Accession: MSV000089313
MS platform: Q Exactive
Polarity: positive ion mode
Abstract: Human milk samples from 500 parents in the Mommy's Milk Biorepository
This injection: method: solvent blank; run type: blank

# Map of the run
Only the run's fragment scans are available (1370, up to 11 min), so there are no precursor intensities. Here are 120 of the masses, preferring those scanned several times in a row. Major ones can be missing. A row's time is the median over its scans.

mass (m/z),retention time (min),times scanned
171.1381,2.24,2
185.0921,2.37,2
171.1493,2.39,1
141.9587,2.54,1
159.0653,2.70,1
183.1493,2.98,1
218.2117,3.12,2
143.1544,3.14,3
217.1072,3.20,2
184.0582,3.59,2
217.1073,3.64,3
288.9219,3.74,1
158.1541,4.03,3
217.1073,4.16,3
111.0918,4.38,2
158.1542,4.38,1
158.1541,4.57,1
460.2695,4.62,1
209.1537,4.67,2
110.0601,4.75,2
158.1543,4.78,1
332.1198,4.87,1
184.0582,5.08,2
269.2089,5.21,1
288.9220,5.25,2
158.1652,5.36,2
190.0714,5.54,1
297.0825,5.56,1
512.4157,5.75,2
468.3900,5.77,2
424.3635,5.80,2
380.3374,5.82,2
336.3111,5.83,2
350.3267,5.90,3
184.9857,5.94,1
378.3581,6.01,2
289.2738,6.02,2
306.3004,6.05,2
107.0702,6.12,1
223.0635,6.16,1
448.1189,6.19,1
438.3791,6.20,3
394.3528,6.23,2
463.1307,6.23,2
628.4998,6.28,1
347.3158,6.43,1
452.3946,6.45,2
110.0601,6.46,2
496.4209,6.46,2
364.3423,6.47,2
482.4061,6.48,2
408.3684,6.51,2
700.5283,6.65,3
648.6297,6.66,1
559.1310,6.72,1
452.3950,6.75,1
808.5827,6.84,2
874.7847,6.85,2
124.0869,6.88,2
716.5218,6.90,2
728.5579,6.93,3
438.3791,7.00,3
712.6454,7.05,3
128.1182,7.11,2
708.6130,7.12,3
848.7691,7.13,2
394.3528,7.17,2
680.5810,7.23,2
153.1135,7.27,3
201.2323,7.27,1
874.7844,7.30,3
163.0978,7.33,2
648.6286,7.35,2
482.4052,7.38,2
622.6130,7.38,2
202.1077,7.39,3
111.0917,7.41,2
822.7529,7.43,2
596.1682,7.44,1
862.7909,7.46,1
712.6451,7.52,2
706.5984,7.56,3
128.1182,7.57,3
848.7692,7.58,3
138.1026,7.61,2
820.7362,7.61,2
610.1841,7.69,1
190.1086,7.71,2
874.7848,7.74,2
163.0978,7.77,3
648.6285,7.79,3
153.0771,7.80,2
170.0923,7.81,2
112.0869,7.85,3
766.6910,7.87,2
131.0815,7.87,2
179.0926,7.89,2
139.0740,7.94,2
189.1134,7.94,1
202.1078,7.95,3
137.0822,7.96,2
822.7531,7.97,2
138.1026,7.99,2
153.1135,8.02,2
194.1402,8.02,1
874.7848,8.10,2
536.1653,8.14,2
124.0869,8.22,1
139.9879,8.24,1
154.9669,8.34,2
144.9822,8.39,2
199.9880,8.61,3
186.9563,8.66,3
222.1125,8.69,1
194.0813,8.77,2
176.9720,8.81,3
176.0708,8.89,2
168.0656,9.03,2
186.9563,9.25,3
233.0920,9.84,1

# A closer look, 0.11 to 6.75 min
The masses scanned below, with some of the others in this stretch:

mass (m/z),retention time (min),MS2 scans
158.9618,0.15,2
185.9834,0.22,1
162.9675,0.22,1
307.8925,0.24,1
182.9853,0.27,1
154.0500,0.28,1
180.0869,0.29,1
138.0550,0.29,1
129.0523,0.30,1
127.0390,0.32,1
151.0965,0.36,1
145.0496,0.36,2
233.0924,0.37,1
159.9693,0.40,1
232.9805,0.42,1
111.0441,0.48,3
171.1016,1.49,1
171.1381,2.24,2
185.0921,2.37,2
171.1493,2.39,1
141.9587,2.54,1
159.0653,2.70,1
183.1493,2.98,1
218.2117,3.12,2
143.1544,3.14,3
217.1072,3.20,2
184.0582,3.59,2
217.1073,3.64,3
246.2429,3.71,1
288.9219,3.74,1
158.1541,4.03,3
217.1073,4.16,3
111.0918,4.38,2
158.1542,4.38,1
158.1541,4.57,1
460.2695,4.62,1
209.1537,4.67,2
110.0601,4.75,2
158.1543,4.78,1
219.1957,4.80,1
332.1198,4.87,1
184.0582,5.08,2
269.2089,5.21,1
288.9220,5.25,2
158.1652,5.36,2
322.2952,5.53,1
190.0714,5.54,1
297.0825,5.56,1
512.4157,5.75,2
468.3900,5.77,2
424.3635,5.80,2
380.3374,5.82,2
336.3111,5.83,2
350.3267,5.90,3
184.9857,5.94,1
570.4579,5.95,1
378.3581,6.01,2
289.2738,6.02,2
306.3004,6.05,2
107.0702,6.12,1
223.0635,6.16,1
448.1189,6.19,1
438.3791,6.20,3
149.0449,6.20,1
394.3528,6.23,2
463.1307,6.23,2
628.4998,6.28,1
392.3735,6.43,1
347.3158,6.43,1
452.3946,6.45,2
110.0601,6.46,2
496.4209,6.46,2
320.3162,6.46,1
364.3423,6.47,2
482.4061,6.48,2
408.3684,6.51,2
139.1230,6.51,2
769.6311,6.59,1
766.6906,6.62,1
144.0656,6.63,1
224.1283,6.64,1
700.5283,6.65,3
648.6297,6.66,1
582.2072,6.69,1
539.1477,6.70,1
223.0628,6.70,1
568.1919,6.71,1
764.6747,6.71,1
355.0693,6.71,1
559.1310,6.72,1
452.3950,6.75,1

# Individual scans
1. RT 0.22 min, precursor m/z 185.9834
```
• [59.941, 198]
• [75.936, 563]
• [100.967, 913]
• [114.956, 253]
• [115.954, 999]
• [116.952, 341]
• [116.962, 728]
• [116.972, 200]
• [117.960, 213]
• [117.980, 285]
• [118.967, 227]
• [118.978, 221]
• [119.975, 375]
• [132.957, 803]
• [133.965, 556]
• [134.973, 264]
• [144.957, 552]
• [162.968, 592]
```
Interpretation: Likely inorganic or metal-containing ion. Confidence 0.80.

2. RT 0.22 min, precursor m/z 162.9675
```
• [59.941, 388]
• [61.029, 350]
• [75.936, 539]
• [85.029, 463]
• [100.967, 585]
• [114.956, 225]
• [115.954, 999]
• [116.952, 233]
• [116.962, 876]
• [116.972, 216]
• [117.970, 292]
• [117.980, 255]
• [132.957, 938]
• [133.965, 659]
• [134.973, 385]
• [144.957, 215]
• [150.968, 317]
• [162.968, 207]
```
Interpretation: Likely inorganic or metal-containing ion. Confidence 0.80.

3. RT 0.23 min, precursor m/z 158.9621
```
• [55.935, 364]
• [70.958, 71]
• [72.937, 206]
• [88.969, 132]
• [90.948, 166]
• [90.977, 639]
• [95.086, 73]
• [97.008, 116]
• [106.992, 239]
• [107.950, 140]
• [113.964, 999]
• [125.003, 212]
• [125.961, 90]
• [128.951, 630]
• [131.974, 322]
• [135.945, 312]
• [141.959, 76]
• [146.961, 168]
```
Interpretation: Likely salt cluster ion. Confidence 0.80.

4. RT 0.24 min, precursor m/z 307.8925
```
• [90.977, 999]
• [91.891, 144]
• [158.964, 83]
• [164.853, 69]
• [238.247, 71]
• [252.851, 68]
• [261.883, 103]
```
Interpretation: Likely inorganic or metal-containing ion. Confidence 0.80.

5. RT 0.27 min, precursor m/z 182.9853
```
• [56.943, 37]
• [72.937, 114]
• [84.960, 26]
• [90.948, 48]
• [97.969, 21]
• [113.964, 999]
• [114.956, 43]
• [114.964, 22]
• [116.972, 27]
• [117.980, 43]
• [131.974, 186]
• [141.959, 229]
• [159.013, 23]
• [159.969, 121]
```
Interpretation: Likely inorganic or metal-containing ion. Confidence 0.80.

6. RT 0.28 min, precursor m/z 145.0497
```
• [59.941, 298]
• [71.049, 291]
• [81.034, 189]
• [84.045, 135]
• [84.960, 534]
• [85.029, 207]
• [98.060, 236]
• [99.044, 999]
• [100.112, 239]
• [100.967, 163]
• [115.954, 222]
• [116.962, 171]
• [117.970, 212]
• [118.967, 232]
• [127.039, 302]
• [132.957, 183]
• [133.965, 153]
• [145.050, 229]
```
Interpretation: The ion is C6H9O4+. Some main peaks are unassigned, so the spectrum may be mixed.

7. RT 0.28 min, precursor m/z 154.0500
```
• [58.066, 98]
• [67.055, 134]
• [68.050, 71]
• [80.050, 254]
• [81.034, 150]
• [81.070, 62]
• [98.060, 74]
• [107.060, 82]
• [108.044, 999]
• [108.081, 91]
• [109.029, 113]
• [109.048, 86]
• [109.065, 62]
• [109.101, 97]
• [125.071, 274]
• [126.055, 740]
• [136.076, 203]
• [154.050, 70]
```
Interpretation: Likely formula C7H7NO3 ([M+H]+, ion C7H8NO3+). Confidence 0.81.
Assigned peaks:
  154.050: precursor
  126.055: C6H8NO2+ (loss of CO)
  109.029: C6H5O2+ (loss of CH3NO)
  108.044: C6H6NO+ (loss of CH2O2)
  98.060: C5H8NO+ (loss of C2O2)
  81.034: C5H5O+ (loss of C2H3NO2)
  80.050: C5H6N+ (loss of C2H2O3)
  68.050: C4H6N+ (loss of C3H2O3)
  67.055: C5H7+ (loss of C2HNO3)

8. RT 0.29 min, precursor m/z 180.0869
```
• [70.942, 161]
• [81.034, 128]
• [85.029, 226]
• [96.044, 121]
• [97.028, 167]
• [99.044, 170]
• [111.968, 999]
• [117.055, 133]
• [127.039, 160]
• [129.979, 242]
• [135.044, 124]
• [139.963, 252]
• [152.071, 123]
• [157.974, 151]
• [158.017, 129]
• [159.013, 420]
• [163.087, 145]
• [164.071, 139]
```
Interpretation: Tentative composition C6H14NO5+. Some main peaks are unassigned, so the spectrum may be mixed.

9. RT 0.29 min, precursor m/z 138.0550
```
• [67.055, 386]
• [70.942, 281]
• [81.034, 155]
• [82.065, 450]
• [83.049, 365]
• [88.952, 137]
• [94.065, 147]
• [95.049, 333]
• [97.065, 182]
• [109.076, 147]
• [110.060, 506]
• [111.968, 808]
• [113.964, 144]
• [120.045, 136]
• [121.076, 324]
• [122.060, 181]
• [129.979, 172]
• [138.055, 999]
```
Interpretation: The ion is C7H8NO2+.

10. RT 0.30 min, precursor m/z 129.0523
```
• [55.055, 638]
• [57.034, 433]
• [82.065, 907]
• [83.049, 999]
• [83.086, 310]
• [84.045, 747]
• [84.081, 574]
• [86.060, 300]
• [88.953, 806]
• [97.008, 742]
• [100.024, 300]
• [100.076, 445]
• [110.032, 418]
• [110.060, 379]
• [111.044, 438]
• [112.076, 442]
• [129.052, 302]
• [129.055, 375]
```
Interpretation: Fragments with one fitting formula: 84.045 C4H6NO+, 57.034 C3H5O+. Often a marker: 84.045 (glutamate or glutamine fragment); isomers are possible. No formula scored well. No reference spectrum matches.

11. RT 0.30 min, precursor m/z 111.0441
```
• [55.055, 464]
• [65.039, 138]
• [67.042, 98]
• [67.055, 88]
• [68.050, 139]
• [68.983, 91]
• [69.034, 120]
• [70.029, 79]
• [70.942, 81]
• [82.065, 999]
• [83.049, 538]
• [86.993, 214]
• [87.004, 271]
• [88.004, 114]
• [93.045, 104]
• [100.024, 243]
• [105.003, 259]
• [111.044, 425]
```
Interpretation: Likely formula C6H6O2 ([M+H]+, ion C6H7O2+).

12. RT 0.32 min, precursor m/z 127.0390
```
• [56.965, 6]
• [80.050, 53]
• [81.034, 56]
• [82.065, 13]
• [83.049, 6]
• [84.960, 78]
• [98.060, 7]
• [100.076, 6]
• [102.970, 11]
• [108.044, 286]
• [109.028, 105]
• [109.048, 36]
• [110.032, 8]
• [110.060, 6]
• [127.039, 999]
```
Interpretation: The ion is C6H7O3+.

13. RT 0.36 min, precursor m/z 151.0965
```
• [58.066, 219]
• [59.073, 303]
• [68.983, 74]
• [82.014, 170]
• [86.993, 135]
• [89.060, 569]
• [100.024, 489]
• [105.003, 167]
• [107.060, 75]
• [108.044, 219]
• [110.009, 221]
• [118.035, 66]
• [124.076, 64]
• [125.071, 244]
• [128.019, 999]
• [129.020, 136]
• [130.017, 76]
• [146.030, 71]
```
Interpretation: Tentative composition C6H15O4+. Some main peaks are unassigned, so the spectrum may be mixed.

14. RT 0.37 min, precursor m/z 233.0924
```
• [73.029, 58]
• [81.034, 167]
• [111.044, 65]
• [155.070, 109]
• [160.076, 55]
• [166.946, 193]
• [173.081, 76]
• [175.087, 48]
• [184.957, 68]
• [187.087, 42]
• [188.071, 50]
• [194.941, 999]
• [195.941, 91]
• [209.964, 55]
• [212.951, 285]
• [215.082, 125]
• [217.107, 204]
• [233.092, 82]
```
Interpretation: The ion is C12H13N2O3+. This scan alone may not settle the call. Some main peaks are unassigned, so the spectrum may be mixed.

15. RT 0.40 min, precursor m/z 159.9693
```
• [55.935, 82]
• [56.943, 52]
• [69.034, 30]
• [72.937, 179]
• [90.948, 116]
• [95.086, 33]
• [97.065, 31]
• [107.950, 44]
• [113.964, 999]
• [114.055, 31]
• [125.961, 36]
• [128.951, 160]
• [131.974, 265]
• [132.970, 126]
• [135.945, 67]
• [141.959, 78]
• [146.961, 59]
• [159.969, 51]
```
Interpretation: Likely inorganic or metal-containing ion. Confidence 0.80.

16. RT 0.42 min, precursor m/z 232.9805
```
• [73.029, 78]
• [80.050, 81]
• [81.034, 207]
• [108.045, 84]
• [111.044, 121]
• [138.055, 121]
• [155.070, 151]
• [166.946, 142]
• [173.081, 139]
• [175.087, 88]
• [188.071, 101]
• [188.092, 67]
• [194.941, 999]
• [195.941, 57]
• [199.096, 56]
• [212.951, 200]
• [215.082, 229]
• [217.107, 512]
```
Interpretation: No formula scored well. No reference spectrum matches.

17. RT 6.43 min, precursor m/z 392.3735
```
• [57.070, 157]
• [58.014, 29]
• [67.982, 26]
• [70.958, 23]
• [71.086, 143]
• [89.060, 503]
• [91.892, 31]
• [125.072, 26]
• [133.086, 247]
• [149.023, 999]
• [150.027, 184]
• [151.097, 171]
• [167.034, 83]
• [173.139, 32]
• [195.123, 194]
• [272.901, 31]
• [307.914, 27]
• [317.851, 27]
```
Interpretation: The ion is C22H50NO4+.

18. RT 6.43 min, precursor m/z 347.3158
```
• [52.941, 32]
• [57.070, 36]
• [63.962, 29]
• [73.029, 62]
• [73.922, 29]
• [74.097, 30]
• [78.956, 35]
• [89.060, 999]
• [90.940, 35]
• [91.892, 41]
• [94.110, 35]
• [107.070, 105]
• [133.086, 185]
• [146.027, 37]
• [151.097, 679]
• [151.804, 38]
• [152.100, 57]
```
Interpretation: Likely 2-[2-(2-tetradecoxyethoxy)ethoxy]ethanol, CCCCCCCCCCCCCCOCCOCCOCCO or a close isomer (C20H42O4, [M+H]+). Confidence 0.73.
Assigned peaks:
  151.097: C6H15O4+ (loss of C14H28)
  107.070: C4H11O3+
  73.029: C3H5O2+

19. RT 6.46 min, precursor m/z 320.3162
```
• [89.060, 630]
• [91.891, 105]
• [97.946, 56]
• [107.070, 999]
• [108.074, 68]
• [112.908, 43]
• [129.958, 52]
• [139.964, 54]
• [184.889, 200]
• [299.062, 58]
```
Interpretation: Tentative composition C18H42NO3+. Another ion of the same compound would help confirm this. Confidence 0.88.
Assigned peaks:
  107.070: C4H11O3+

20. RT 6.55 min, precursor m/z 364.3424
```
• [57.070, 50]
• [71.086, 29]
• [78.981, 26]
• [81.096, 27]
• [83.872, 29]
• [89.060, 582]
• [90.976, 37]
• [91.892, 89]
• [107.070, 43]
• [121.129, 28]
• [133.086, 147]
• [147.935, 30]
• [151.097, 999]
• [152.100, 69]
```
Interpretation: Appears at about the same time as scan 18, and together they fit one molecule, C20H42O4, as [M+H]+ there and [M+NH4]+ here. Tentatively 2-[2-(2-tetradecoxyethoxy)ethoxy]ethanol, CCCCCCCCCCCCCCOCCOCCOCCO or a related isomer (C20H42O4, [M+NH4]+). Confidence 0.51.
Assigned peaks:
  151.097: C6H15O4+
  107.070: C4H11O3+
  57.070: C4H9+

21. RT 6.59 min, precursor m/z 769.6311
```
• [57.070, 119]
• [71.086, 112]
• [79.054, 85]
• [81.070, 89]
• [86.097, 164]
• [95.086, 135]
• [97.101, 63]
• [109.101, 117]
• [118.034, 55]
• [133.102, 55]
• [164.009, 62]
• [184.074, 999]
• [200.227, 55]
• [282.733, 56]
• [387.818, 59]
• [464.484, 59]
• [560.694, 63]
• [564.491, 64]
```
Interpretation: Fragments with one fitting formula: 133.102 C10H13+, 109.101 C8H13+, 97.101 C7H13+, 95.086 C7H11+, 86.097 C5H12N+, 81.070 C6H9+, 79.054 C6H7+, 71.086 C5H11+, 57.070 C4H9+. No formula scored well. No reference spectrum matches.

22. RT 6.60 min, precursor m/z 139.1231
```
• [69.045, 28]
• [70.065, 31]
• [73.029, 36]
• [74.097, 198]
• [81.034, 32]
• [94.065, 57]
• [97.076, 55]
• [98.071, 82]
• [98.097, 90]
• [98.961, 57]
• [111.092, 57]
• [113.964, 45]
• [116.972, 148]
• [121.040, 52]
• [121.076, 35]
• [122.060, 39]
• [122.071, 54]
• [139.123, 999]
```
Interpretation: Tentative composition C8H15N2+.

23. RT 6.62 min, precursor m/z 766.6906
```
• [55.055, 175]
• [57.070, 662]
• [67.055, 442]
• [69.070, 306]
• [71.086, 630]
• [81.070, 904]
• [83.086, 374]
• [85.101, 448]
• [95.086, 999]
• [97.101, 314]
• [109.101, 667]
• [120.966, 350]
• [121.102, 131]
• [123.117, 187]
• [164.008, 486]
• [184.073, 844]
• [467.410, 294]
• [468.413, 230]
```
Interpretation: Fragments with one fitting formula: 123.117 C9H15+, 121.102 C9H13+, 109.101 C8H13+, 97.101 C7H13+, 95.086 C7H11+, 85.101 C6H13+, 83.086 C6H11+, 81.070 C6H9+, 71.086 C5H11+, 69.070 C5H9+, 67.055 C5H7+, 57.070 C4H9+, 55.055 C4H7+. No formula scored well. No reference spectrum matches.

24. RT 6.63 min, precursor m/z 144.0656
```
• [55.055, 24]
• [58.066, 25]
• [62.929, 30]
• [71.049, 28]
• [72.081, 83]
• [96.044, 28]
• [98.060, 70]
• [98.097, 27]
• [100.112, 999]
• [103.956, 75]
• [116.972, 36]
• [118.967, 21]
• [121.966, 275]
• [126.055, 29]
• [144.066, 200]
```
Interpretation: The ion is C6H10NO3+. Another ion of the same compound would help confirm this. Some main peaks are unassigned, so the spectrum may be mixed.

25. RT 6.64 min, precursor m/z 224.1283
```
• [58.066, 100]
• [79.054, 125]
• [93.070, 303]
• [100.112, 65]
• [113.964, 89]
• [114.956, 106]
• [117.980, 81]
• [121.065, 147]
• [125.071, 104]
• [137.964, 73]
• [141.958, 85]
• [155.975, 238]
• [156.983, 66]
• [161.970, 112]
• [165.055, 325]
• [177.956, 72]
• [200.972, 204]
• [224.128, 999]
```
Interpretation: Tentative composition C12H18NO3+.

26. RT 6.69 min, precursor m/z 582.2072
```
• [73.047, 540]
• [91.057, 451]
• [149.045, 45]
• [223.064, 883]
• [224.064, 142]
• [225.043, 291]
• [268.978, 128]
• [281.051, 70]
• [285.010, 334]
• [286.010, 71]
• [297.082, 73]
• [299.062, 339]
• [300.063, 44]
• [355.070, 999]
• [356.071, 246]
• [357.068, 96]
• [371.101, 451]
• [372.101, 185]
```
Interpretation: Likely siloxane background ion. Confidence 0.95.

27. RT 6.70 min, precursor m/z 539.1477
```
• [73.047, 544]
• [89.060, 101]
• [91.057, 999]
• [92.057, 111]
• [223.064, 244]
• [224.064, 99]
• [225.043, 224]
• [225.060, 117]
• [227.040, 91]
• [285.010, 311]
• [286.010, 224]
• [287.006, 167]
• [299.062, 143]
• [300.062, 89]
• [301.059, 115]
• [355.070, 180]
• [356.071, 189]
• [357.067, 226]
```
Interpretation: Fragments with one fitting formula: 89.060 C4H9O2+. No formula scored well. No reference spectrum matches.

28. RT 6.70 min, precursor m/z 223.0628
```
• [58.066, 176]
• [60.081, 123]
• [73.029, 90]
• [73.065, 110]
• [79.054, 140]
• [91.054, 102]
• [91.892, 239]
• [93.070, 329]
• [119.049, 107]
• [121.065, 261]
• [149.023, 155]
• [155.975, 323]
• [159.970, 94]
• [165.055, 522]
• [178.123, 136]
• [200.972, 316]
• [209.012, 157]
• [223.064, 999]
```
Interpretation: Fragments with one fitting formula: 93.070 C7H9+, 91.054 C7H7+, 79.054 C6H7+, 73.065 C4H9O+, 73.029 C3H5O2+, 58.066 C3H8N+. Often a marker: 91.054 (benzyl or tropylium); isomers are possible. No formula scored well. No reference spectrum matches.

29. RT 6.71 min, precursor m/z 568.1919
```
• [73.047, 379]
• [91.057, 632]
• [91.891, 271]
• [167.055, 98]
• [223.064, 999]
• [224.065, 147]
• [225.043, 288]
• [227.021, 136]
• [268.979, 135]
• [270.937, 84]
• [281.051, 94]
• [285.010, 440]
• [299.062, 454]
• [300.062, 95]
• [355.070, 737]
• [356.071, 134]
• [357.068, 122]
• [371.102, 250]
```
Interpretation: Likely siloxane background ion. Confidence 0.95.

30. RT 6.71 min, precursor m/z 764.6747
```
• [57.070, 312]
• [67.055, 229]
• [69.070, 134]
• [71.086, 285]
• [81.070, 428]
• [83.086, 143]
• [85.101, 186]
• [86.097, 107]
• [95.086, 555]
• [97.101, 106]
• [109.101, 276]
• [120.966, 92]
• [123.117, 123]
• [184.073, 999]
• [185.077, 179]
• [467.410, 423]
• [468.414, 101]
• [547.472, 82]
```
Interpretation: The ion is best explained as C47H90NO6+.
Assigned peaks:
  547.472: C35H63O4+
  467.410: C29H55O4+
  123.117: C9H15+
  109.101: C8H13+
  97.101: C7H13+
  95.086: C7H11+
  86.097: C5H12N+
  85.101: C6H13+
  83.086: C6H11+
  81.070: C6H9+
  71.086: C5H11+
  69.070: C5H9+
  67.055: C5H7+
  57.070: C4H9+

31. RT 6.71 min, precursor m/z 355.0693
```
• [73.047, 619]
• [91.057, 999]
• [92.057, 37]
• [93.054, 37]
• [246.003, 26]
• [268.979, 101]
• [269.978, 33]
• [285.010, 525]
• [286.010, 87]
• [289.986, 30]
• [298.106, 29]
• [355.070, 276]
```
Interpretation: Likely siloxane background ion. Confidence 0.95.

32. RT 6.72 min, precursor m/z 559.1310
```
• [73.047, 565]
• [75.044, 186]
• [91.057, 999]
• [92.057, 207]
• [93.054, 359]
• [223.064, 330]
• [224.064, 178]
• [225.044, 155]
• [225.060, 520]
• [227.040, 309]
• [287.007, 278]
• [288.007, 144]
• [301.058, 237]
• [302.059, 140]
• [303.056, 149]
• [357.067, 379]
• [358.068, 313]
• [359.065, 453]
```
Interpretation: Fragments with one fitting formula: 93.054 C3H9O3+, 75.044 C3H7O2+. No formula scored well. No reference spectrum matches.

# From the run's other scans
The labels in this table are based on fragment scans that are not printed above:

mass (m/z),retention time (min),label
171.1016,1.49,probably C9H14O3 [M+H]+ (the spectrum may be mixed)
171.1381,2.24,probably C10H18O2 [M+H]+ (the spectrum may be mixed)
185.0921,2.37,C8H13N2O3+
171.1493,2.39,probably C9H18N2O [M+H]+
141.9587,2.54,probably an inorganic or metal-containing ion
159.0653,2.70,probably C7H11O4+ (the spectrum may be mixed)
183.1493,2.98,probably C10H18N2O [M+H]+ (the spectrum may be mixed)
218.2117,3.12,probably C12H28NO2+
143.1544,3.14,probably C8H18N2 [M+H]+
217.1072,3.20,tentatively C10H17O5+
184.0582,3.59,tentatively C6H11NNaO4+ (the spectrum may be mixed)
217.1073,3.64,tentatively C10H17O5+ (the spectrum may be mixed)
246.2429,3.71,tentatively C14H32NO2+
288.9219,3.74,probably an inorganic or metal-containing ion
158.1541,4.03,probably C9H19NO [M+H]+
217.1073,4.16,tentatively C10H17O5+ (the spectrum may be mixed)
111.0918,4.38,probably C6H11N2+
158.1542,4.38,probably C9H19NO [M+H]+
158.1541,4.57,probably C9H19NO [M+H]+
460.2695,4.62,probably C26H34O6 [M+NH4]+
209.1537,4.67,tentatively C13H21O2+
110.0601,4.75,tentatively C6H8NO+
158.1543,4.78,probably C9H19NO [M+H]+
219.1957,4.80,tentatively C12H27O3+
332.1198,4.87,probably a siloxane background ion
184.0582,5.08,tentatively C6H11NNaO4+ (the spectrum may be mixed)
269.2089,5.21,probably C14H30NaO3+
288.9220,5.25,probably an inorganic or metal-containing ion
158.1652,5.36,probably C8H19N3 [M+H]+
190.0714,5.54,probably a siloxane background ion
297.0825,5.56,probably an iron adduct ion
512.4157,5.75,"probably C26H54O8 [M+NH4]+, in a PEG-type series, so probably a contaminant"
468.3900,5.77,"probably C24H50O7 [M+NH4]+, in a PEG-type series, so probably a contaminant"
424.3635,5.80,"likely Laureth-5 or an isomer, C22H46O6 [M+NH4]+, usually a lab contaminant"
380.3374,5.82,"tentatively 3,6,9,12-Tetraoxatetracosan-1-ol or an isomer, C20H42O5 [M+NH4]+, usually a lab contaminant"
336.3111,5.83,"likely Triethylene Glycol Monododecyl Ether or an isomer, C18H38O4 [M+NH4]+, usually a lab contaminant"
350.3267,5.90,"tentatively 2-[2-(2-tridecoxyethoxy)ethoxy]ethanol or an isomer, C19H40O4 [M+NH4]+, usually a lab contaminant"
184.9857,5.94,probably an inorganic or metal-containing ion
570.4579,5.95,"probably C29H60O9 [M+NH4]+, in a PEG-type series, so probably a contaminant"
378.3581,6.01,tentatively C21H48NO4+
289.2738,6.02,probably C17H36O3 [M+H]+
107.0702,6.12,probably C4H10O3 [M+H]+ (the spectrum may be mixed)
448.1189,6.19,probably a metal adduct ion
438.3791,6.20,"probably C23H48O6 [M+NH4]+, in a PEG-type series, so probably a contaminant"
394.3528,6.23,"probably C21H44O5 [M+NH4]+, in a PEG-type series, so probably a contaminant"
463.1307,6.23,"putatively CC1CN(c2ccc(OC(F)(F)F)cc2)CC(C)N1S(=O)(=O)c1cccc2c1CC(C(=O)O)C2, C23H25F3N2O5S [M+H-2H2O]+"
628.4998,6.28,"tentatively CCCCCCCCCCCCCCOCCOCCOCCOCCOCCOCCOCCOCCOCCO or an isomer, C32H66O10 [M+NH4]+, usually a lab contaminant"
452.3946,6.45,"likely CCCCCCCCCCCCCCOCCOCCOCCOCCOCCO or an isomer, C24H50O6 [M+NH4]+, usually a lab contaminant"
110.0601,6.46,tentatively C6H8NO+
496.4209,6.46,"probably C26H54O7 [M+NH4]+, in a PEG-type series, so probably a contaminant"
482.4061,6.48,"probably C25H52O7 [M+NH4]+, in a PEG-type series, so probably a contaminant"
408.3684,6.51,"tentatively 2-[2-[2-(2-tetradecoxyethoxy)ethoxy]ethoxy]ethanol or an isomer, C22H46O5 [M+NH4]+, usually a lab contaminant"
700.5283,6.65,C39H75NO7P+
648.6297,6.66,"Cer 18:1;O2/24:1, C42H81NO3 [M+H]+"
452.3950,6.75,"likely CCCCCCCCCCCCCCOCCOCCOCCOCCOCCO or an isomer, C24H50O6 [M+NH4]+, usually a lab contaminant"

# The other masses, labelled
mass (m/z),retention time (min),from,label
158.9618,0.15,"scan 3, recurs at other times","probably a salt cluster ion (perhaps background, or a peak's tail)"
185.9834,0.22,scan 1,probably an inorganic or metal-containing ion
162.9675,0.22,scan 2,probably an inorganic or metal-containing ion
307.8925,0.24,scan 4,probably an inorganic or metal-containing ion
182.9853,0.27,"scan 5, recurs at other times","probably an inorganic or metal-containing ion (perhaps background, or a peak's tail)"
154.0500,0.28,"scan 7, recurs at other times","probably C7H7NO3 [M+H]+ (perhaps background, or a peak's tail)"
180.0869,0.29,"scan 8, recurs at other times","tentatively C6H14NO5+ (the spectrum may be mixed) (perhaps background, or a peak's tail)"
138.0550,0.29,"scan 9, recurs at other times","probably C7H8NO2+ (perhaps background, or a peak's tail)"
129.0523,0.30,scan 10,unlabelled
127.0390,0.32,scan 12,probably C6H7O3+
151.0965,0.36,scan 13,tentatively C6H15O4+ (the spectrum may be mixed)
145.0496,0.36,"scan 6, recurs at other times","probably C6H9O4+ (the spectrum may be mixed) (perhaps background, or a peak's tail)"
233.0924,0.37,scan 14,probably C12H13N2O3+ (the spectrum may be mixed)
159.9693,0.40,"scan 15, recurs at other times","probably an inorganic or metal-containing ion (perhaps background, or a peak's tail)"
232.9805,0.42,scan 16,unlabelled
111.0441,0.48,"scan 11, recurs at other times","probably C6H6O2 [M+H]+ (perhaps background, or a peak's tail)"
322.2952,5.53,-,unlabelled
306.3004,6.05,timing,probably [M+NH4]+ of the molecule that gives 289.2738 (C17H36O3)
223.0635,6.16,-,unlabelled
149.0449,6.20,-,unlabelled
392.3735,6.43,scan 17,probably C22H50NO4+
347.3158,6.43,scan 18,"likely 2-[2-(2-tetradecoxyethoxy)ethoxy]ethanol or an isomer, C20H42O4 [M+H]+, usually a lab contaminant"
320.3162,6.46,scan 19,"tentatively C18H42NO3+, in a PEG-type series, so probably a contaminant"
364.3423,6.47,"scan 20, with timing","probably [M+NH4]+ of the molecule that gives 347.3158 (likely 2-[2-(2-tetradecoxyethoxy)ethoxy]ethanol or an isomer), usually a lab contaminant"
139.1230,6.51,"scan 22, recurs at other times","tentatively C8H15N2+ (perhaps background, or a peak's tail)"
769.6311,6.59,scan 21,unlabelled
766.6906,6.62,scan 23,unlabelled
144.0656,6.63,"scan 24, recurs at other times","probably C6H10NO3+ (the spectrum may be mixed) (perhaps background, or a peak's tail)"
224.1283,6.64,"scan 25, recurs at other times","tentatively C12H18NO3+ (perhaps background, or a peak's tail)"
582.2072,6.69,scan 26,probably a siloxane background ion
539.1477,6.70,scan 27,unlabelled
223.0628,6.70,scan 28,unlabelled
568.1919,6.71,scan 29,probably a siloxane background ion
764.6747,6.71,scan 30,C47H90NO6+
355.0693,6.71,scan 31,probably a siloxane background ion
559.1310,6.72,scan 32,unlabelled

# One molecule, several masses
- At 6.02 min, 2 masses probably come from one molecule, C17H36O3: 289.2738 [M+H]+ and 306.3004 [M+NH4]+.
- At 6.43 min, 2 masses probably come from one molecule, likely 2-[2-(2-tetradecoxyethoxy)ethoxy]ethanol or an isomer (C20H42O4), usually a lab contaminant: 347.3158 [M+H]+ and 364.3423 [M+NH4]+.